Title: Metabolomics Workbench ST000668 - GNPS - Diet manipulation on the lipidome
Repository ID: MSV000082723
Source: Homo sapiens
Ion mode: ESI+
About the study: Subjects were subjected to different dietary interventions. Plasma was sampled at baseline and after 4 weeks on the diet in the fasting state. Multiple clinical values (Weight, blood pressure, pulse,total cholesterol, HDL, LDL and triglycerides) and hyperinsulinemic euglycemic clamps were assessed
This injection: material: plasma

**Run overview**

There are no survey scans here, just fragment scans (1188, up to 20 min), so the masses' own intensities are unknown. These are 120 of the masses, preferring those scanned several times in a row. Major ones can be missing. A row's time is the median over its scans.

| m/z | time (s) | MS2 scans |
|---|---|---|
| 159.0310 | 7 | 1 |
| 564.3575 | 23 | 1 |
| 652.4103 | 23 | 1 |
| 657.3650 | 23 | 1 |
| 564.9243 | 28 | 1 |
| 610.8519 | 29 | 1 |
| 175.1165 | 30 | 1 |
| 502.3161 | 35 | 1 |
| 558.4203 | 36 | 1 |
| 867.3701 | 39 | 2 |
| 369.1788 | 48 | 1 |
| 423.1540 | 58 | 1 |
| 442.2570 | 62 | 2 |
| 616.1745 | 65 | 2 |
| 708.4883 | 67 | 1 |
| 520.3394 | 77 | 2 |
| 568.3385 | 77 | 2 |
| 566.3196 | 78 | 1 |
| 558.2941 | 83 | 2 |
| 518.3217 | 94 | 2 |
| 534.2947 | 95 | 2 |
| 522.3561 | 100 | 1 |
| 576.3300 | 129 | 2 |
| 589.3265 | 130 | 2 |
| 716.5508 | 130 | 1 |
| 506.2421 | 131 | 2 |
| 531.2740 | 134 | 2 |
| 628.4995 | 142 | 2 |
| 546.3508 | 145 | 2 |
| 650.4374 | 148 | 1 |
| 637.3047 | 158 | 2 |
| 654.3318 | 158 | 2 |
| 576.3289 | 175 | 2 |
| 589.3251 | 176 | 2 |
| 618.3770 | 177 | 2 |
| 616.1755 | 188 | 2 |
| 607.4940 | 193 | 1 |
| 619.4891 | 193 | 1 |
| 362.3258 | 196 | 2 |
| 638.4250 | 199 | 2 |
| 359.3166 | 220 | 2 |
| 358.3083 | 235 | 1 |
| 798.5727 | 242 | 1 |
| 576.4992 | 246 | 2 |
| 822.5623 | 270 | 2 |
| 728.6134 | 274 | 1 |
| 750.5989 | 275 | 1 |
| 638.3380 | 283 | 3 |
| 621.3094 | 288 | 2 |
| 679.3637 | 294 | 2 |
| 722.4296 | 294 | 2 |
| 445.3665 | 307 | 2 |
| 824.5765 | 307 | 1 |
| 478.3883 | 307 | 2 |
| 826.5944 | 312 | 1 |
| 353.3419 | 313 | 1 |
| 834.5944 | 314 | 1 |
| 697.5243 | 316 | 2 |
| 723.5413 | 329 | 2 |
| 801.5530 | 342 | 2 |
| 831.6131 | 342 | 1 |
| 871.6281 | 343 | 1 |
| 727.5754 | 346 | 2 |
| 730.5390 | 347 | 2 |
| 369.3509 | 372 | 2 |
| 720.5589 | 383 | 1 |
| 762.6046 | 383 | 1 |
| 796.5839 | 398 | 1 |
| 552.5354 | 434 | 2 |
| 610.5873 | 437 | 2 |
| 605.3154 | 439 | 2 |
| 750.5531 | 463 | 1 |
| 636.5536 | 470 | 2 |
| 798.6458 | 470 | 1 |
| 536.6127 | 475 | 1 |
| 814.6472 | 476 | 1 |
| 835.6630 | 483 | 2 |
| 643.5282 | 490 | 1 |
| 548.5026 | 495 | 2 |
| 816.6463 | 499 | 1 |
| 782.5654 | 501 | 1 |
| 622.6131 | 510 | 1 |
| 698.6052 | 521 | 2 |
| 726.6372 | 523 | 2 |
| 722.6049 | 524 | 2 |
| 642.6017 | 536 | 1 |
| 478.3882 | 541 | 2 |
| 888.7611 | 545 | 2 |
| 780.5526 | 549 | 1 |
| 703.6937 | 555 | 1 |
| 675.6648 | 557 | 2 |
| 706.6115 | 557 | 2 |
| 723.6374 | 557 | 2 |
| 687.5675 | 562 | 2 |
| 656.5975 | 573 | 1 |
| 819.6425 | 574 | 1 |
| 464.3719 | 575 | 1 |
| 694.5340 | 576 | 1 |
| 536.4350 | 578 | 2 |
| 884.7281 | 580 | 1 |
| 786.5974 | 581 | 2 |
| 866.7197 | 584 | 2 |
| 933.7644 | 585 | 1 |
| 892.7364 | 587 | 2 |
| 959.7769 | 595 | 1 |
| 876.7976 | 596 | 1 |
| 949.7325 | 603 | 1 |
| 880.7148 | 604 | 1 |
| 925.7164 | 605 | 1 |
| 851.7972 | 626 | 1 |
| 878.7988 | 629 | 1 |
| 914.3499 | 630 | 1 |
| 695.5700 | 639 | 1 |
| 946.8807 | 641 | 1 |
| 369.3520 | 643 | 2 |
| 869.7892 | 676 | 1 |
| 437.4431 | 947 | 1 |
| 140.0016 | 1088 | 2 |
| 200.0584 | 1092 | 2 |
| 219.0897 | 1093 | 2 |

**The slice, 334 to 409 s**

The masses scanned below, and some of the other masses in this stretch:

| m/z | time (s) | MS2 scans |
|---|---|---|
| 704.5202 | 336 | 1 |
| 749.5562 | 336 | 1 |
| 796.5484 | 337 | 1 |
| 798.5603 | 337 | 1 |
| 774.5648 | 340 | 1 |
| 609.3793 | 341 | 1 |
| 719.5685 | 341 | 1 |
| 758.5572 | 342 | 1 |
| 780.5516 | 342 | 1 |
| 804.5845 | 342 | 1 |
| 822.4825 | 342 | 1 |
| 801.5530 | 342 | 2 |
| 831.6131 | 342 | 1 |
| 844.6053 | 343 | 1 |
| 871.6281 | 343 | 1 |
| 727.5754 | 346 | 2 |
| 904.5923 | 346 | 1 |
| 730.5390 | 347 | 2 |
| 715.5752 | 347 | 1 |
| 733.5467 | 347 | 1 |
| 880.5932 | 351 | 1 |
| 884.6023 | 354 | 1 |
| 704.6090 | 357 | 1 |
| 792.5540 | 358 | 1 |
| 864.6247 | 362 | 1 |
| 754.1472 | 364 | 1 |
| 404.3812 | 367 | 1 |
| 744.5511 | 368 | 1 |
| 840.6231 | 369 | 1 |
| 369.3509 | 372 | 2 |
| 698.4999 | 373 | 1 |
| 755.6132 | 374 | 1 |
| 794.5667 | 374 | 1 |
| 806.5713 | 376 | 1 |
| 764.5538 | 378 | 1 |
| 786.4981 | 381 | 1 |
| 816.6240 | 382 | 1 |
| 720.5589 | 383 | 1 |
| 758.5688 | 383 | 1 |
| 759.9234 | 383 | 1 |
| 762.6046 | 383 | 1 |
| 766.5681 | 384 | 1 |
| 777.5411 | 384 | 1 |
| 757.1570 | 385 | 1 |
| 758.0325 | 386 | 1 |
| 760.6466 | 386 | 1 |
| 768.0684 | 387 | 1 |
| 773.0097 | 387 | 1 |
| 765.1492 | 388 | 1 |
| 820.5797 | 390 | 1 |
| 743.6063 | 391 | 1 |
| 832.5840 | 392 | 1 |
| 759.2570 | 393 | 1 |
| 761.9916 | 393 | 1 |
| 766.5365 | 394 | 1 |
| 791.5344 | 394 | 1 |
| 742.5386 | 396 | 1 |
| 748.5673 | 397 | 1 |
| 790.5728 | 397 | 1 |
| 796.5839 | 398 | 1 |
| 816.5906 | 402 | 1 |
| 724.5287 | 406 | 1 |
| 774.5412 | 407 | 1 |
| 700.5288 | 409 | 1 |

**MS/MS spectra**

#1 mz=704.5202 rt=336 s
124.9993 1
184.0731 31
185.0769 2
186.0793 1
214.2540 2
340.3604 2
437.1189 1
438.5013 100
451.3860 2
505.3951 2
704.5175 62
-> Probably PC 30:1, C38H74NO8P, as [M+H]+.
Peaks:
184.0731 = C5H15NO4P+
438.5013 = C30H64N+
704.5175 = C38H75NO8P+ precursor

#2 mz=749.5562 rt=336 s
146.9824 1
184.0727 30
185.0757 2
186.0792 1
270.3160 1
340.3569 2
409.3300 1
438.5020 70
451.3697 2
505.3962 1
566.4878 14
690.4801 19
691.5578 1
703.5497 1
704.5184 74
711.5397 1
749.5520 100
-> A weak lead: SM 36:3;O2, C41H79N2O6P, [M+Na]+.
Peaks:
438.5020 = C30H64N+
690.4801 = C38H70NNaO6P+ (loss of C3H9N)
704.5184 = C39H74N2NaO5P+•
749.5520 = C41H79N2NaO6P+ precursor

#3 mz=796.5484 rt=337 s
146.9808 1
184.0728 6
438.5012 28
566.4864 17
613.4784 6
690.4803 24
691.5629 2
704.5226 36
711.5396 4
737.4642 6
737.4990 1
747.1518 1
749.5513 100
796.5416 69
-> Tentative composition C42H80NNaO9P+. Class: Glycerophospholipids. This ion alone may not settle the call.
Peaks:
438.5012 = C30H64N+
796.5416 = C42H80NNaO9P+ precursor

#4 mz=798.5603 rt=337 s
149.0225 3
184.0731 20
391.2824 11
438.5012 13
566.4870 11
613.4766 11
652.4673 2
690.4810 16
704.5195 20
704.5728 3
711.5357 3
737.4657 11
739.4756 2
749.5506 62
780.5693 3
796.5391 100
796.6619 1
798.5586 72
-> Tentative composition C44H81NO9P+. This scan alone may not settle the call.

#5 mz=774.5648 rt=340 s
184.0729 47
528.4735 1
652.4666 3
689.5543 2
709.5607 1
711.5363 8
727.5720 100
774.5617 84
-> Tentative composition C42H81NO9P+.

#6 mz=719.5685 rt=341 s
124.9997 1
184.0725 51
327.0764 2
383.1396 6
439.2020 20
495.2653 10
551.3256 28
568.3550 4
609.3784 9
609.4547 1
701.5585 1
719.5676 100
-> Tentative composition C39H80N2O7P+. This scan alone may not settle the call.

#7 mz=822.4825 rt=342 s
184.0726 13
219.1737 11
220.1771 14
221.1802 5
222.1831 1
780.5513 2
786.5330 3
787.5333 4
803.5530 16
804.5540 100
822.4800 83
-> Tentative composition C48H69KN3O6+. This ion alone may not settle the call.

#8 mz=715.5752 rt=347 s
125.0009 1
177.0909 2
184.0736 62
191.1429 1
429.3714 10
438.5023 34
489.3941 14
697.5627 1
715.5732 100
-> SM 35:2;O2, C40H79N2O6P, [M+H]+; sphingomyelin by its class-specific fragments.
Peaks:
184.0736 = C5H15NO4P+
438.5023 = C30H64N+
715.5732 = C40H80N2O6P+ precursor

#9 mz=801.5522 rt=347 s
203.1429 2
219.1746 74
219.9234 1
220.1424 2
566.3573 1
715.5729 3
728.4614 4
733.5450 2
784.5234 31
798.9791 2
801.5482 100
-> [M+NH4]+ of C48H69N3O6; best candidate, uncertain: Irganox 3114, CC(C)(C)c1cc(Cn2c(=O)n(Cc3cc(C(C)(C)C)c(O)c(C(C)(C)C)c3)c(=O)n(Cc3cc(C(C)(C)C)c(O)c(C(C)(C)C)c3)c2=O)cc(C(C)(C)C)c1O. Class: Benzene and substituted derivatives.
Chance of each structure for C48H69N3O6 [M+NH4]+:
Irganox 3114, CC(C)(C)c1cc(Cn2c(=O)n(Cc3cc(C(C)(C)C)c(O)c(C(C)(C)C)c3)c(=O)n(Cc3cc(C(C)(C)C)c(O)c(C(C)(C)C)c3)c2=O)cc(C(C)(C)C)c1O 0.66
not listed 0.34
Peaks:
219.1746 = C15H23O+
728.4614 = C44H62N3O6+ (loss of C4H11N)
784.5234 = C48H70N3O6+ (loss of NH3)
801.5482 = C48H73N4O6+ precursor

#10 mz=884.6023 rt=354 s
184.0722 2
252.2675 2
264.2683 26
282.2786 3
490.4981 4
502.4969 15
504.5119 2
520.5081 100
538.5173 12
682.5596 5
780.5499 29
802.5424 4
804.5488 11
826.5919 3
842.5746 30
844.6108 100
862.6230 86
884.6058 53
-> Tentative composition C46H87NNaO13+.
Peaks:
264.2683 = C18H34N+
538.5173 = C34H68NO3+
780.5499 = C40H78NO13+
884.6058 = C46H87NNaO13+ precursor

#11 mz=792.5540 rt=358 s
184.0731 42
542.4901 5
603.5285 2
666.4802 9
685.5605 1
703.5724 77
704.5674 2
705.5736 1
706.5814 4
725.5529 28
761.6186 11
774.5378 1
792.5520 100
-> Tentative composition C45H79NO8P+.

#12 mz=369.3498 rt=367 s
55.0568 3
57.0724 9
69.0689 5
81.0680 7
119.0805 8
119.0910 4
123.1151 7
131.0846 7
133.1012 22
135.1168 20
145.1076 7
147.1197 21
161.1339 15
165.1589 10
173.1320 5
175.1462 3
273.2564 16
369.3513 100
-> Composition C27H45+; not identified further.

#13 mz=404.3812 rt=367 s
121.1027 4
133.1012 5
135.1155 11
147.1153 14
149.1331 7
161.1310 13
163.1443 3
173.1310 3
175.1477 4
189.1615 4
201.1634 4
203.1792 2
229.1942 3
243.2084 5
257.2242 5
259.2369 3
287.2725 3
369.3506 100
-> By mass alone: 149.1331 C11H17+, 133.1012 C10H13+. No confident formula. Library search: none.

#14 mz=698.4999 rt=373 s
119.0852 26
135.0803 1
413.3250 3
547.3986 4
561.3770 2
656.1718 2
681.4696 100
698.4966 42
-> Tentative composition C42H68NO7+.
Chance of each structure for C42H64O7 [M+NH4]+:
CCCCCCCCCCCCCCCCCC(=O)OCC(O)C1OC(c2ccc(C)c(C)c2)OC2COC(c3ccc(C)c(C)c3)OC21 0.14
not listed 0.86
Peaks:
119.0852 = C9H11+
547.3986 = C33H55O6+
681.4696 = C42H65O7+ (loss of NH3)
698.4966 = C42H68NO7+ precursor

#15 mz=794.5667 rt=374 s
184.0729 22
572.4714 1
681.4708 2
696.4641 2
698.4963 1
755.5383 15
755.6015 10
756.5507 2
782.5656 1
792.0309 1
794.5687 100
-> Tentative composition C45H81NO8P+.

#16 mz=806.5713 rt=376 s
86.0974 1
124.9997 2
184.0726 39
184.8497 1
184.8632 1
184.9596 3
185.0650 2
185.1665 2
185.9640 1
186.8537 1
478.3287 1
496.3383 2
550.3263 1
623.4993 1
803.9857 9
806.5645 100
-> phosphatidylcholine; PC 38:6; C46H80NO8P; [M+H]+.
Peaks:
124.9997 = C2H6O4P+
184.0726 = C5H15NO4P+
806.5645 = C46H81NO8P+ precursor

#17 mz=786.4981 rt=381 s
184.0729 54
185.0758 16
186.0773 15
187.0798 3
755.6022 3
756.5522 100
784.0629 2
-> Tentative composition C43H74NNaO8P+. This ion alone may not settle the call.

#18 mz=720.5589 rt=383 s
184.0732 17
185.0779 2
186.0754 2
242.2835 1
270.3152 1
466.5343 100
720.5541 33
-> Ranked ion formulas (unconfirmed): C39H78NO10+ 0.45. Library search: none.

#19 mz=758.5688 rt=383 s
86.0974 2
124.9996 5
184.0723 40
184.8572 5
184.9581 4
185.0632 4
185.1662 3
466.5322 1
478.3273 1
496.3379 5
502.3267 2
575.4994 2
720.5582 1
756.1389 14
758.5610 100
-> [M+H]+ of PC 34:2, C42H80NO8P (rule-based lipid annotation). Only the total of carbons and double bonds is known.
Peaks:
86.0974 = C5H12N+
124.9996 = C2H6O4P+
184.0723 = C5H15NO4P+
496.3379 = C24H51NO7P+
502.3267 = C26H49NO6P+
575.4994 = C37H67O4+
758.5610 = C42H81NO8P+ precursor

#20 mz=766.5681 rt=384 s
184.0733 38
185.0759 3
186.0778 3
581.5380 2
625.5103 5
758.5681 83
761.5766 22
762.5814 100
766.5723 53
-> Tentative composition C44H81NO7P+. Some main peaks are unassigned, so the spectrum may be mixed.

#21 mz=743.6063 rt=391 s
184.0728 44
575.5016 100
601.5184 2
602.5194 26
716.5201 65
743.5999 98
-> Tentative composition C42H84N2O6P+.

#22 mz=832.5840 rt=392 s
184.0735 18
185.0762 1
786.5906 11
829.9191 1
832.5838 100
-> C48H83NO8P+; most likely C48H82NO8P as [M+H]+. No structure assigned. Class: Glycerophospholipids.
Peaks:
184.0735 = C5H15NO4P+
832.5838 = C48H83NO8P+ precursor

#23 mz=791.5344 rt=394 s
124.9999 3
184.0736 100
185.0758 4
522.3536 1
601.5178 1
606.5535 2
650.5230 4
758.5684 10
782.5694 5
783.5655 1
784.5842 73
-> C44H76N2O8P+; most likely C44H72NO8P as [M+NH4]+. No structure assigned.
Peaks:
184.0736 = C5H15NO4P+
650.5230 = C39H73NO4P+

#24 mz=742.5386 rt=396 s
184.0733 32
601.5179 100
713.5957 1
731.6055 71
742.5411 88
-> Tentative composition C41H77NO8P+. Class: Glycerophospholipids.
Peaks:
184.0733 = C5H15NO4P+
601.5179 = C39H69O4+
742.5411 = C41H77NO8P+ precursor

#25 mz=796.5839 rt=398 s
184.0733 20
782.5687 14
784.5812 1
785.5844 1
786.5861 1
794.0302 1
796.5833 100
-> Tentative composition C45H83NO8P+. Class: Glycerophospholipids.
Peaks:
184.0733 = C5H15NO4P+
782.5687 = C44H81NO8P+ (loss of CH2)
796.5833 = C45H83NO8P+ precursor

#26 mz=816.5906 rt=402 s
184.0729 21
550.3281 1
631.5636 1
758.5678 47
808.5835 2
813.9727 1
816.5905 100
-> Tentative composition C48H83NO7P+. This ion alone may not settle the call.

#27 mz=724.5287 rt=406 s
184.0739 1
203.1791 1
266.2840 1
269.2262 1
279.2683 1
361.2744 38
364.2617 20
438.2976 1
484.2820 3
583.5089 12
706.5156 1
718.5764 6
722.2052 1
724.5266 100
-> A weak lead: PE O-36:5, C41H74NO7P, [M+H]+.
Peaks:
361.2744 = C23H37O3+
484.2820 = C25H43NO6P+
583.5089 = C39H67O3+
724.5266 = C41H75NO7P+ precursor

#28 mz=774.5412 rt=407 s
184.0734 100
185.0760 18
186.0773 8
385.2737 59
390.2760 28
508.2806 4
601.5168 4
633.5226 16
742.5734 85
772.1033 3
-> Composition C45H77NO7P+; not identified further. Class: Glycerophospholipids. This scan alone may not settle the call.
Peaks:
184.0734 = C5H15NO4P+
508.2806 = C27H43NO6P+
633.5226 = C43H69O3+

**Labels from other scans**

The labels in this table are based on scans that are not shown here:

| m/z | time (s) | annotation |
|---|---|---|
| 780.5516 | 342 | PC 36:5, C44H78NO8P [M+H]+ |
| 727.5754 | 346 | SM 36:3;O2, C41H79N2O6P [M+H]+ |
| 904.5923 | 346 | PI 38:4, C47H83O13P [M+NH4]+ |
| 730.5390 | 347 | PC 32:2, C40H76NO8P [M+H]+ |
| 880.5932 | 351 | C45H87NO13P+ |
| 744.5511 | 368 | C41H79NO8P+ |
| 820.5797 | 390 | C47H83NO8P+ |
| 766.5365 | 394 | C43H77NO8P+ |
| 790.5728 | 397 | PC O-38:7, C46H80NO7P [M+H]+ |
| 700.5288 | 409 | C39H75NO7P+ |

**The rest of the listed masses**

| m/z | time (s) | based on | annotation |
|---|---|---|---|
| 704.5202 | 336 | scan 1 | likely PC 30:1, C38H74NO8P [M+H]+ |
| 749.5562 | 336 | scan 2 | tentatively SM 36:3;O2, C41H79N2O6P [M+Na]+ |
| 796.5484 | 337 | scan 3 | tentatively C42H80NNaO9P+ |
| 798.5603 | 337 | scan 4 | tentatively C44H81NO9P+ |
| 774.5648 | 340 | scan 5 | tentatively C42H81NO9P+ |
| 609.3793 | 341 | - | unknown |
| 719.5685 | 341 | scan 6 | tentatively C39H80N2O7P+ |
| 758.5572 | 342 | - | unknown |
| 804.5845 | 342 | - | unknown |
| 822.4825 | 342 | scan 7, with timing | probably [M+K]+ of the molecule that gives 801.5530 (tentatively Irganox 3114), usually a lab contaminant |
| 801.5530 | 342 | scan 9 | tentatively Irganox 3114, C48H69N3O6 [M+NH4]+, usually a lab contaminant |
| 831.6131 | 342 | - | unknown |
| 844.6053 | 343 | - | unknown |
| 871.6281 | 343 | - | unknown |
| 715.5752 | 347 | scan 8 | SM 35:2;O2, C40H79N2O6P [M+H]+ |
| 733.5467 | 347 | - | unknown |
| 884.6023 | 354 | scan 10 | tentatively C46H87NNaO13+ |
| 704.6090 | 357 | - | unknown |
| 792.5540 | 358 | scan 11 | tentatively C45H79NO8P+ |
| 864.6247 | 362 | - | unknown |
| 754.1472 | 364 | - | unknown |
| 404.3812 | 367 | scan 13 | unknown |
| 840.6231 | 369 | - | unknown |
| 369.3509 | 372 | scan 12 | probably C27H45+ |
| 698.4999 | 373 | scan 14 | tentatively C42H68NO7+ |
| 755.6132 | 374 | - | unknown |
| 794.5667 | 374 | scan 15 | tentatively C45H81NO8P+ |
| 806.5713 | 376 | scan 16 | PC 38:6, C46H80NO8P [M+H]+ |
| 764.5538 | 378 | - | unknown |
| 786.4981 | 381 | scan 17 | tentatively C43H74NNaO8P+ |
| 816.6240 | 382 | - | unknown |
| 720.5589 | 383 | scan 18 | unknown |
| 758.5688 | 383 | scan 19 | PC 34:2, C42H80NO8P [M+H]+ |
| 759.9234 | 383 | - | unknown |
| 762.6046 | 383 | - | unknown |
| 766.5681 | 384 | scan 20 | tentatively C44H81NO7P+ (the spectrum may be mixed) |
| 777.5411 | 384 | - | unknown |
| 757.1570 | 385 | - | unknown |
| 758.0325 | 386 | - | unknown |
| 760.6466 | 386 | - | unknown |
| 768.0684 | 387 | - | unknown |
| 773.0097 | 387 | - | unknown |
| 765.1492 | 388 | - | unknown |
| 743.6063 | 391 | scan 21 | tentatively C42H84N2O6P+ |
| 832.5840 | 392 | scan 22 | probably C48H82NO8P [M+H]+ |
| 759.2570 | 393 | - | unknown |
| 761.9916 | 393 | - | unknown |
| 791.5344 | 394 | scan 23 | probably C44H72NO8P [M+NH4]+ |
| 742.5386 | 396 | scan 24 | tentatively C41H77NO8P+ |
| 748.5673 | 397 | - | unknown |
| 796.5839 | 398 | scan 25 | tentatively C45H83NO8P+ |
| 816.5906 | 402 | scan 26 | tentatively C48H83NO7P+ |
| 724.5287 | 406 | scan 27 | tentatively PE O-36:5, C41H74NO7P [M+H]+ |
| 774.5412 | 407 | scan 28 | probably C45H77NO7P+ |

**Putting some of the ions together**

- At 342 s, 2 masses probably come from one molecule, tentatively Irganox 3114 (C48H69N3O6), usually a lab contaminant: 801.5530 [M+NH4]+ and 822.4825 [M+K]+.